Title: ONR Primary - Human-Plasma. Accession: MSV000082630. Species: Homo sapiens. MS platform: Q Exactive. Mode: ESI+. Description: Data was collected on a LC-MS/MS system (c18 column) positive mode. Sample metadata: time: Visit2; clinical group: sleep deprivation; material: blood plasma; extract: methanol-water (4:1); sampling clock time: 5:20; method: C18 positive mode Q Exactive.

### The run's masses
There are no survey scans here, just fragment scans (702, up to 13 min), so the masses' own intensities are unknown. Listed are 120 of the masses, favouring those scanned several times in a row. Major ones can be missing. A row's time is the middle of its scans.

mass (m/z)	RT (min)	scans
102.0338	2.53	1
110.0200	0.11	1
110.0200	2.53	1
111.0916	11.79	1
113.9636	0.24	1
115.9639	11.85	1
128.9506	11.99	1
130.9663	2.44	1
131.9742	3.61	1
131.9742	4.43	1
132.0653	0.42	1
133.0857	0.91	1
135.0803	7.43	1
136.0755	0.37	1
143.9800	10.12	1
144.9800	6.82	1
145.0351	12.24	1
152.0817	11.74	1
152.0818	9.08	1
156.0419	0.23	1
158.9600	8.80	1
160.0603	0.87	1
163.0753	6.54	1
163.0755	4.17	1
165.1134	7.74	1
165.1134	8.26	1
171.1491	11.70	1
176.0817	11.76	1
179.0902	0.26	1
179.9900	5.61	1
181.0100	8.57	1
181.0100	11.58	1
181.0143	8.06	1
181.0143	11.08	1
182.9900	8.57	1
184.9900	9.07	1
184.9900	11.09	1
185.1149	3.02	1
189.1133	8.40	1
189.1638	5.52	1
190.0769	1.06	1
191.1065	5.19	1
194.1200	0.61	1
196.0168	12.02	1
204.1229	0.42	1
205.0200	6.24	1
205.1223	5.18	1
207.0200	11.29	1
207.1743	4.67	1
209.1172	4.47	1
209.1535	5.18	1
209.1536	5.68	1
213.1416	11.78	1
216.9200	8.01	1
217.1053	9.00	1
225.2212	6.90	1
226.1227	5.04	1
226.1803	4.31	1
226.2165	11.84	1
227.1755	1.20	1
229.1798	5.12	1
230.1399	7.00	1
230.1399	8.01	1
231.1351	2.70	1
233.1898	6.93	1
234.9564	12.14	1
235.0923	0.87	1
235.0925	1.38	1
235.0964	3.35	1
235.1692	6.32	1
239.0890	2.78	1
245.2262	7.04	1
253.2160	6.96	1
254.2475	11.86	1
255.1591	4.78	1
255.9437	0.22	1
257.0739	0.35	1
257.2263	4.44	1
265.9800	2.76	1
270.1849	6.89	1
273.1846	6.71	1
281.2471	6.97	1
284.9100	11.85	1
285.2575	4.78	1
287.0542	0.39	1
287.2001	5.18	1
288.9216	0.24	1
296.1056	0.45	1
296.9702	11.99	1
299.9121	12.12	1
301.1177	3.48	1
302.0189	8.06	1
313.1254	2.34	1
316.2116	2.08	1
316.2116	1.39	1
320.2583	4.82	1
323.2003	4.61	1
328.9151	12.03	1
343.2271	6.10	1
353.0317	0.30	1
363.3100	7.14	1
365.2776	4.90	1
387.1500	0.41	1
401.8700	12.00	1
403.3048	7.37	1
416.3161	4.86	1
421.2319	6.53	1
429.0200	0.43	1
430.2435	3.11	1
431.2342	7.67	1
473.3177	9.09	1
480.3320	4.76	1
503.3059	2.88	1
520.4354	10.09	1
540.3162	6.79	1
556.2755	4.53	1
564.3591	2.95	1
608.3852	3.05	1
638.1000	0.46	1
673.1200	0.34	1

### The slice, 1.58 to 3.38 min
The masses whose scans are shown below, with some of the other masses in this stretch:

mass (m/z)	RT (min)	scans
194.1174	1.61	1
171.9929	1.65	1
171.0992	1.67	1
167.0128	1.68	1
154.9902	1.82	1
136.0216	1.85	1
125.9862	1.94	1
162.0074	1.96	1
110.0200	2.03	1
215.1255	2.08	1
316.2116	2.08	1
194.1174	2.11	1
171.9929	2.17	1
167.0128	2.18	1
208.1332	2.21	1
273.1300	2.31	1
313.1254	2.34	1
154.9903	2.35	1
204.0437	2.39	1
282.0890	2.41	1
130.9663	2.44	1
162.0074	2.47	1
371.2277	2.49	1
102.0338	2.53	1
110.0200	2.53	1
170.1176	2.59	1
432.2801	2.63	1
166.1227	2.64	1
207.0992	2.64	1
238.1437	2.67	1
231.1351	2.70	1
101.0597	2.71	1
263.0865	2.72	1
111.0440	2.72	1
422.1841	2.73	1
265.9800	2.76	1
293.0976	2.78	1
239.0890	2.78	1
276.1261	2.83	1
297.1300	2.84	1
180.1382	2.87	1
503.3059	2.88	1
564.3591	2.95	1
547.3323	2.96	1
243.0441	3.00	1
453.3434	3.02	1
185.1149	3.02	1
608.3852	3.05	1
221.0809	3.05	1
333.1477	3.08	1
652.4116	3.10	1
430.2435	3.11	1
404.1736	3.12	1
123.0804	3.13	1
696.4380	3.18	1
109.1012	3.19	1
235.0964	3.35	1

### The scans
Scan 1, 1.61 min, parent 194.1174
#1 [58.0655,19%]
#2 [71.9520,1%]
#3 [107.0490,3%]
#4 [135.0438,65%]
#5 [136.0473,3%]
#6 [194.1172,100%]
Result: Tentatively (4-carboxyphenyl)methyl-trimethylazanium, C[N+](C)(C)Cc1ccc(C(=O)O)cc1 or a related isomer (C11H16NO2, [M]+).
Assigned peaks:
58.0655: C3H8N+
107.0490: C7H7O+
135.0438: C8H7O2+
194.1172: C11H16NO2+ (precursor)
Possible structures for C11H16NO2 [M]+ (probability):
(4-carboxyphenyl)methyl-trimethylazanium, C[N+](C)(C)Cc1ccc(C(=O)O)cc1 0.40
(3-carboxyphenyl)methyl-trimethylazanium, C[N+](C)(C)Cc1cccc(C(=O)O)c1 0.06
something else 0.54

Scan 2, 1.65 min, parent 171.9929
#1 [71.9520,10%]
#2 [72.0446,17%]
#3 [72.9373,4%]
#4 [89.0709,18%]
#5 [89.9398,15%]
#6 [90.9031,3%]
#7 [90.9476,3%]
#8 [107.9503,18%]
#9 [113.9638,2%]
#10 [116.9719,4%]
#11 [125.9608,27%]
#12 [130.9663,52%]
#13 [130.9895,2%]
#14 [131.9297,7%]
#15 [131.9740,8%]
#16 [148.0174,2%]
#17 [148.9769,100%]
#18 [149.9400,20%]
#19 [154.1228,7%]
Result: Reads as inorganic or metal-containing ion.

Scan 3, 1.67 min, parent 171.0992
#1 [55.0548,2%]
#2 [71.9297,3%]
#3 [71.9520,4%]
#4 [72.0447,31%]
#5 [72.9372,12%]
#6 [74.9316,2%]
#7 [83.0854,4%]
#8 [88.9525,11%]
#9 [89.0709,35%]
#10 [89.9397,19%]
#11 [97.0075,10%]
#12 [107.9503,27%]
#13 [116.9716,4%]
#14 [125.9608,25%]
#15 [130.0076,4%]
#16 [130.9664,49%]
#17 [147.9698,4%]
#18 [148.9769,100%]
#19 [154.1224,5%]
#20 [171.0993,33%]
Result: No confident match or formula.

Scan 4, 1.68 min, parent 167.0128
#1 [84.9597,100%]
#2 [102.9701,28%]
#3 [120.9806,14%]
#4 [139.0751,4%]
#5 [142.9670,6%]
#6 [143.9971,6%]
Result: Reads as inorganic or metal-containing ion.

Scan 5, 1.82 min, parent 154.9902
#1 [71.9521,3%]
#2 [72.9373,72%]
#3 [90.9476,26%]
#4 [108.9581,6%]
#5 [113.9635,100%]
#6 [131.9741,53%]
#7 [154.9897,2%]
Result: Reads as inorganic or metal-containing ion.

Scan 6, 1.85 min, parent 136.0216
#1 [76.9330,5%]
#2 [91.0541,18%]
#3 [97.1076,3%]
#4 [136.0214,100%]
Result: Tentative composition C7H6NS+.

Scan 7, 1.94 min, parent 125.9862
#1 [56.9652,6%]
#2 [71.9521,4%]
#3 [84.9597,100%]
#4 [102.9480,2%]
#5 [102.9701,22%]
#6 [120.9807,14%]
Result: Reads as calcium adduct ion (CaC3H4NO2+).

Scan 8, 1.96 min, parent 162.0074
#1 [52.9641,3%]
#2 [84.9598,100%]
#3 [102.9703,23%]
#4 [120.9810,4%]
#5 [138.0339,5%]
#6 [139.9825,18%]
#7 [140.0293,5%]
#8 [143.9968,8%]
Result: Reads as metal adduct ion.

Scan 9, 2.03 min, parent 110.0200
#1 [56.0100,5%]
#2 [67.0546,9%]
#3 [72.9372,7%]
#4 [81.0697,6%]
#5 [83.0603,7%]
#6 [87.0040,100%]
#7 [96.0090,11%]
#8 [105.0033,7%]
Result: Reads as inorganic or metal-containing ion. This scan alone may not settle the call.

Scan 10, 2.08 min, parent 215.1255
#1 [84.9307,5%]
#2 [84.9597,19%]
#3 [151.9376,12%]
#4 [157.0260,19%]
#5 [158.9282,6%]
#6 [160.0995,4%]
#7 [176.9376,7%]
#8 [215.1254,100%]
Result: Reads as inorganic or metal-containing ion. This scan alone may not settle the call.

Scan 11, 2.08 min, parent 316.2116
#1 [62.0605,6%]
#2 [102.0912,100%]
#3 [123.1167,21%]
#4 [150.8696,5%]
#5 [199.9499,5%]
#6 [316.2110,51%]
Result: Likely formula C16H29NO5 ([M+H]+, ion C16H30NO5+).
Assigned peaks:
62.0605: C2H8NO+
102.0912: C5H12NO+
123.1167: C9H15+
316.2110: C16H30NO5+ (precursor)

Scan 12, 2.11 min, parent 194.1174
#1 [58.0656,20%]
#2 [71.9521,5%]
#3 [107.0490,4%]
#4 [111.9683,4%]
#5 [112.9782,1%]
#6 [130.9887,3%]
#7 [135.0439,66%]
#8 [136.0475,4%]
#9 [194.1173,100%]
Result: Tentatively (4-carboxyphenyl)methyl-trimethylazanium, C[N+](C)(C)Cc1ccc(C(=O)O)cc1 or a related isomer (C11H16NO2, [M]+).
Assigned peaks:
58.0656: C3H8N+
107.0490: C7H7O+
135.0439: C8H7O2+
194.1173: C11H16NO2+ (precursor)
Possible structures for C11H16NO2 [M]+ (probability):
(4-carboxyphenyl)methyl-trimethylazanium, C[N+](C)(C)Cc1ccc(C(=O)O)cc1 0.39
(3-carboxyphenyl)methyl-trimethylazanium, C[N+](C)(C)Cc1cccc(C(=O)O)c1 0.06
something else 0.55

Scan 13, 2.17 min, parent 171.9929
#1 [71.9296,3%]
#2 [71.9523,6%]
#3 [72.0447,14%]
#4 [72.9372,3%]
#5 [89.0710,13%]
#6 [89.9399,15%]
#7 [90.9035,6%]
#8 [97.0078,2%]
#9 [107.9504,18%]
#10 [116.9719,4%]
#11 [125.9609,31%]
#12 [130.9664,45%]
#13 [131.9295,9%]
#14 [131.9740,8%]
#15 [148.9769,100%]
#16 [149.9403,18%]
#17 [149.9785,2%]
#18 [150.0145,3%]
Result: Reads as inorganic or metal-containing ion.

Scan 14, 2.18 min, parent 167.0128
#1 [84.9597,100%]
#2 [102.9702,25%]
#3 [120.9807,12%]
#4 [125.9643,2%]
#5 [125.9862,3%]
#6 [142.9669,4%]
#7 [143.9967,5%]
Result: Reads as inorganic or metal-containing ion.

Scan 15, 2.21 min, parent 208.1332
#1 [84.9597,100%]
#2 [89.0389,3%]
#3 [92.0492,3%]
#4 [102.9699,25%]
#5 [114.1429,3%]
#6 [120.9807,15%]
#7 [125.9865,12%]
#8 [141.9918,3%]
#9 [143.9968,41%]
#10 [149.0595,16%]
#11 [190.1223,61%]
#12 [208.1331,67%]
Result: The ion is C12H18NO2+. This scan alone may not settle the call. Some main peaks are unassigned, so the spectrum may be mixed.

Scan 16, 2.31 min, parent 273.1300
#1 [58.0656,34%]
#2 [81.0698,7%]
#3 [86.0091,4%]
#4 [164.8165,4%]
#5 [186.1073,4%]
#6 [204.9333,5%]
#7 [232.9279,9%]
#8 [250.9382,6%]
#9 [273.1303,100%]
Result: Reads as inorganic or metal-containing ion. This scan alone may not settle the call.

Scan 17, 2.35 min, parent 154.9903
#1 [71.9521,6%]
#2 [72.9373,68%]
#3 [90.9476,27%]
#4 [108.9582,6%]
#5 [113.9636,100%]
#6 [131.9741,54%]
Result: Reads as inorganic or metal-containing ion.

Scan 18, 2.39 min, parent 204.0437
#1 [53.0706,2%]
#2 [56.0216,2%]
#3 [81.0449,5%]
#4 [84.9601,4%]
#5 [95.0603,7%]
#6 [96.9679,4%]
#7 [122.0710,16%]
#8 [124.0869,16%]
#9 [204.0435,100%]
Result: Likely formula C6H9N3O3S ([M+H]+, ion C6H10N3O3S+).
Assigned peaks:
81.0449: C4H5N2+
95.0603: C5H7N2+
122.0710: C6H8N3+
124.0869: C6H10N3+
204.0435: C6H10N3O3S+ (precursor)

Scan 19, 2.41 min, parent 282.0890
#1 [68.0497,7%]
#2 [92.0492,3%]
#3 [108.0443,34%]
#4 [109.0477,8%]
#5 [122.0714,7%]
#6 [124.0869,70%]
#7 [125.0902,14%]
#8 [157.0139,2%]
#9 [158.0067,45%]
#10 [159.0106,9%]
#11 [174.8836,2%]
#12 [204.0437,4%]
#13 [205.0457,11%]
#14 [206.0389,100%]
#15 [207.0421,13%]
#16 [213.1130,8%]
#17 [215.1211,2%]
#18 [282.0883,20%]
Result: Low-mass fragments fit 124.0869 C6H10N3+, 122.0714 C6H8N3+, 108.0443 C6H6NO+, 68.0497 C4H6N+.

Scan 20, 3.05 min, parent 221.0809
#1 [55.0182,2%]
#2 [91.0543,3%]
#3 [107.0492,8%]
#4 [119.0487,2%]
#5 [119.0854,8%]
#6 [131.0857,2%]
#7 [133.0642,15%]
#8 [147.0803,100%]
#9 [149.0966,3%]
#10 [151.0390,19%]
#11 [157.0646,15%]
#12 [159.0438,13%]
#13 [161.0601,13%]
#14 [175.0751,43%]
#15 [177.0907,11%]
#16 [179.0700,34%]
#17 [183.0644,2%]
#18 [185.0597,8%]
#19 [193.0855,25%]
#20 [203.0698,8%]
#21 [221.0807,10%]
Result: The ion is C12H13O4+.
Assigned peaks:
107.0492: C7H7O+
119.0854: C9H11+
133.0642: C9H9O+
147.0803: C10H11O+
151.0390: C8H7O3+
157.0646: C11H9O+
159.0438: C10H7O2+
161.0601: C10H9O2+
175.0751: C11H11O2+
177.0907: C11H13O2+
179.0700: C10H11O3+
185.0597: C12H9O2+
193.0855: C11H13O3+
203.0698: C12H11O3+
221.0807: C12H13O4+ (precursor)

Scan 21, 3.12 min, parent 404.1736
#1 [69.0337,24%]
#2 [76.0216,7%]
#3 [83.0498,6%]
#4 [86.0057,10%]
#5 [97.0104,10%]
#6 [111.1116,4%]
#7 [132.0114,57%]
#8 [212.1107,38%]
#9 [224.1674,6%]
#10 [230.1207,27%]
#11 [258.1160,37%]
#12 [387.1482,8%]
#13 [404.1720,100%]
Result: Level 4: C18H30NO7S+.
Assigned peaks:
69.0337: C4H5O+
83.0498: C5H7O+
97.0104: C5H5S+
212.1107: C11H18NOS+
230.1207: C11H20NO2S+
258.1160: C12H20NO3S+
387.1482: C18H27O7S+
404.1720: C18H30NO7S+ (precursor)

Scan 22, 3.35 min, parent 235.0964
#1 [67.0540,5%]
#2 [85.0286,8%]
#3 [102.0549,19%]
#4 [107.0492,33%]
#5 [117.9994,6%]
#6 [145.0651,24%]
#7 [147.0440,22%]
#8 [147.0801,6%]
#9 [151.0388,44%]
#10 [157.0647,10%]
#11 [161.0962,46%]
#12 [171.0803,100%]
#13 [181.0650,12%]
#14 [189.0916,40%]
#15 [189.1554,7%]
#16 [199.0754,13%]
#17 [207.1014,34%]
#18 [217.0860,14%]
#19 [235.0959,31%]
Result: Likely formula C13H14O4 ([M+H]+, ion C13H15O4+).
Assigned peaks:
67.0540: C5H7+
85.0286: C4H5O2+
107.0492: C7H7O+
145.0651: C10H9O+
147.0440: C9H7O2+
147.0801: C10H11O+
151.0388: C8H7O3+
157.0647: C11H9O+
161.0962: C11H13O+
171.0803: C12H11O+
181.0650: C13H9O+
189.0916: C12H13O2+
199.0754: C13H11O2+
207.1014: C12H15O3+
217.0860: C13H13O3+
235.0959: C13H15O4+ (precursor)

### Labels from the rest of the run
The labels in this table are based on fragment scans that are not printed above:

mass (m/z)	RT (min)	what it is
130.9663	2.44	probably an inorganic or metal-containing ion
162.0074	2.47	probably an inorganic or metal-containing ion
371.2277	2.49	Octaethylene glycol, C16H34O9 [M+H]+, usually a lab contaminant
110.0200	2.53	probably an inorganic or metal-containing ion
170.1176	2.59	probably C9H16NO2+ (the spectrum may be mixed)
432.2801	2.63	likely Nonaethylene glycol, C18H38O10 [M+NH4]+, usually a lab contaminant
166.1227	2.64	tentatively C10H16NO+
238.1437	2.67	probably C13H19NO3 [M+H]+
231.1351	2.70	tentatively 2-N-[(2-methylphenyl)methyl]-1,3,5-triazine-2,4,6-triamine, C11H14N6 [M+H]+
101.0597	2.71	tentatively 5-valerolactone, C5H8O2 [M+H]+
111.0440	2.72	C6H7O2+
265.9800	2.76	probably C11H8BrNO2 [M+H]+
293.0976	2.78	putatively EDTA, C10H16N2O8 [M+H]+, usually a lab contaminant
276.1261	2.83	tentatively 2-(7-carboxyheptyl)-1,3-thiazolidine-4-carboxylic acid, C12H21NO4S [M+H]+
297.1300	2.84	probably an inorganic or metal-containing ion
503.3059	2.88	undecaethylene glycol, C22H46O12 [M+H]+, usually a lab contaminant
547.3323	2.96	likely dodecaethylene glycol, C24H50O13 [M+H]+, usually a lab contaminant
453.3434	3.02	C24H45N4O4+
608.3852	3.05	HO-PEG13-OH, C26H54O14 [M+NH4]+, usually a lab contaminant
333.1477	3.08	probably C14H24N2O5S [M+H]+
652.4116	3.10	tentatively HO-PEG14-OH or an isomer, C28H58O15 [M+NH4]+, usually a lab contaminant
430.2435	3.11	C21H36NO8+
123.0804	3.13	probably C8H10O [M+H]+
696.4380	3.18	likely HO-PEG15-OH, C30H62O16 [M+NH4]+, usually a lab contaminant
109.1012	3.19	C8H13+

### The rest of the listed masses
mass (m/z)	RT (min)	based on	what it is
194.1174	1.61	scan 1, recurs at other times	tentatively (4-carboxyphenyl)methyl-trimethylazanium or an isomer, C11H16NO2 [M]+, usually a lab contaminant (perhaps background, or a peak's tail)
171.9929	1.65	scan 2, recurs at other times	probably an inorganic or metal-containing ion (perhaps background, or a peak's tail)
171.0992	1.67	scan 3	unknown
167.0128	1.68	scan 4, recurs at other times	probably an inorganic or metal-containing ion (perhaps background, or a peak's tail)
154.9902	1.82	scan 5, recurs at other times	probably an inorganic or metal-containing ion (perhaps background, or a peak's tail)
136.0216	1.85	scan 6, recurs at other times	tentatively C7H6NS+ (perhaps background, or a peak's tail)
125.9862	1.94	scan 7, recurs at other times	probably a calcium adduct ion (perhaps background, or a peak's tail)
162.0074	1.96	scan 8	probably a metal adduct ion
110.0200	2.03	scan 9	probably an inorganic or metal-containing ion
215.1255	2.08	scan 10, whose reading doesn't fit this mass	unknown
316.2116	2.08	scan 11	probably C16H29NO5 [M+H]+
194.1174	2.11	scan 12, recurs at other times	tentatively (4-carboxyphenyl)methyl-trimethylazanium or an isomer, C11H16NO2 [M]+, usually a lab contaminant (perhaps background, or a peak's tail)
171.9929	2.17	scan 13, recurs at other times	probably an inorganic or metal-containing ion (perhaps background, or a peak's tail)
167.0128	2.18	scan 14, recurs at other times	probably an inorganic or metal-containing ion (perhaps background, or a peak's tail)
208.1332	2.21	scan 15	probably C12H18NO2+ (the spectrum may be mixed)
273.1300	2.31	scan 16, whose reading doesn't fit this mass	unknown
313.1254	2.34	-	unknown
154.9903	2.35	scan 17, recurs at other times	probably an inorganic or metal-containing ion (perhaps background, or a peak's tail)
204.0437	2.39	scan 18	probably C6H9N3O3S [M+H]+
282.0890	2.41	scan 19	unknown
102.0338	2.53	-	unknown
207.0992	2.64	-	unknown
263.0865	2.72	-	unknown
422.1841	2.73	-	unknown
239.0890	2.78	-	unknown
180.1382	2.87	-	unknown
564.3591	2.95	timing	probably [M+NH4]+ of the molecule that gives 547.3323 (likely dodecaethylene glycol), usually a lab contaminant
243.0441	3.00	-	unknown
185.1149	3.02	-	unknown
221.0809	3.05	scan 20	C12H13O4+
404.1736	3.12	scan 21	C18H30NO7S+
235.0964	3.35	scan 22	probably C13H14O4 [M+H]+

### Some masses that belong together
- At 2.96 min, 2 masses probably come from one molecule, likely dodecaethylene glycol (C24H50O13), usually a lab contaminant: 547.3323 [M+H]+ and 564.3591 [M+NH4]+.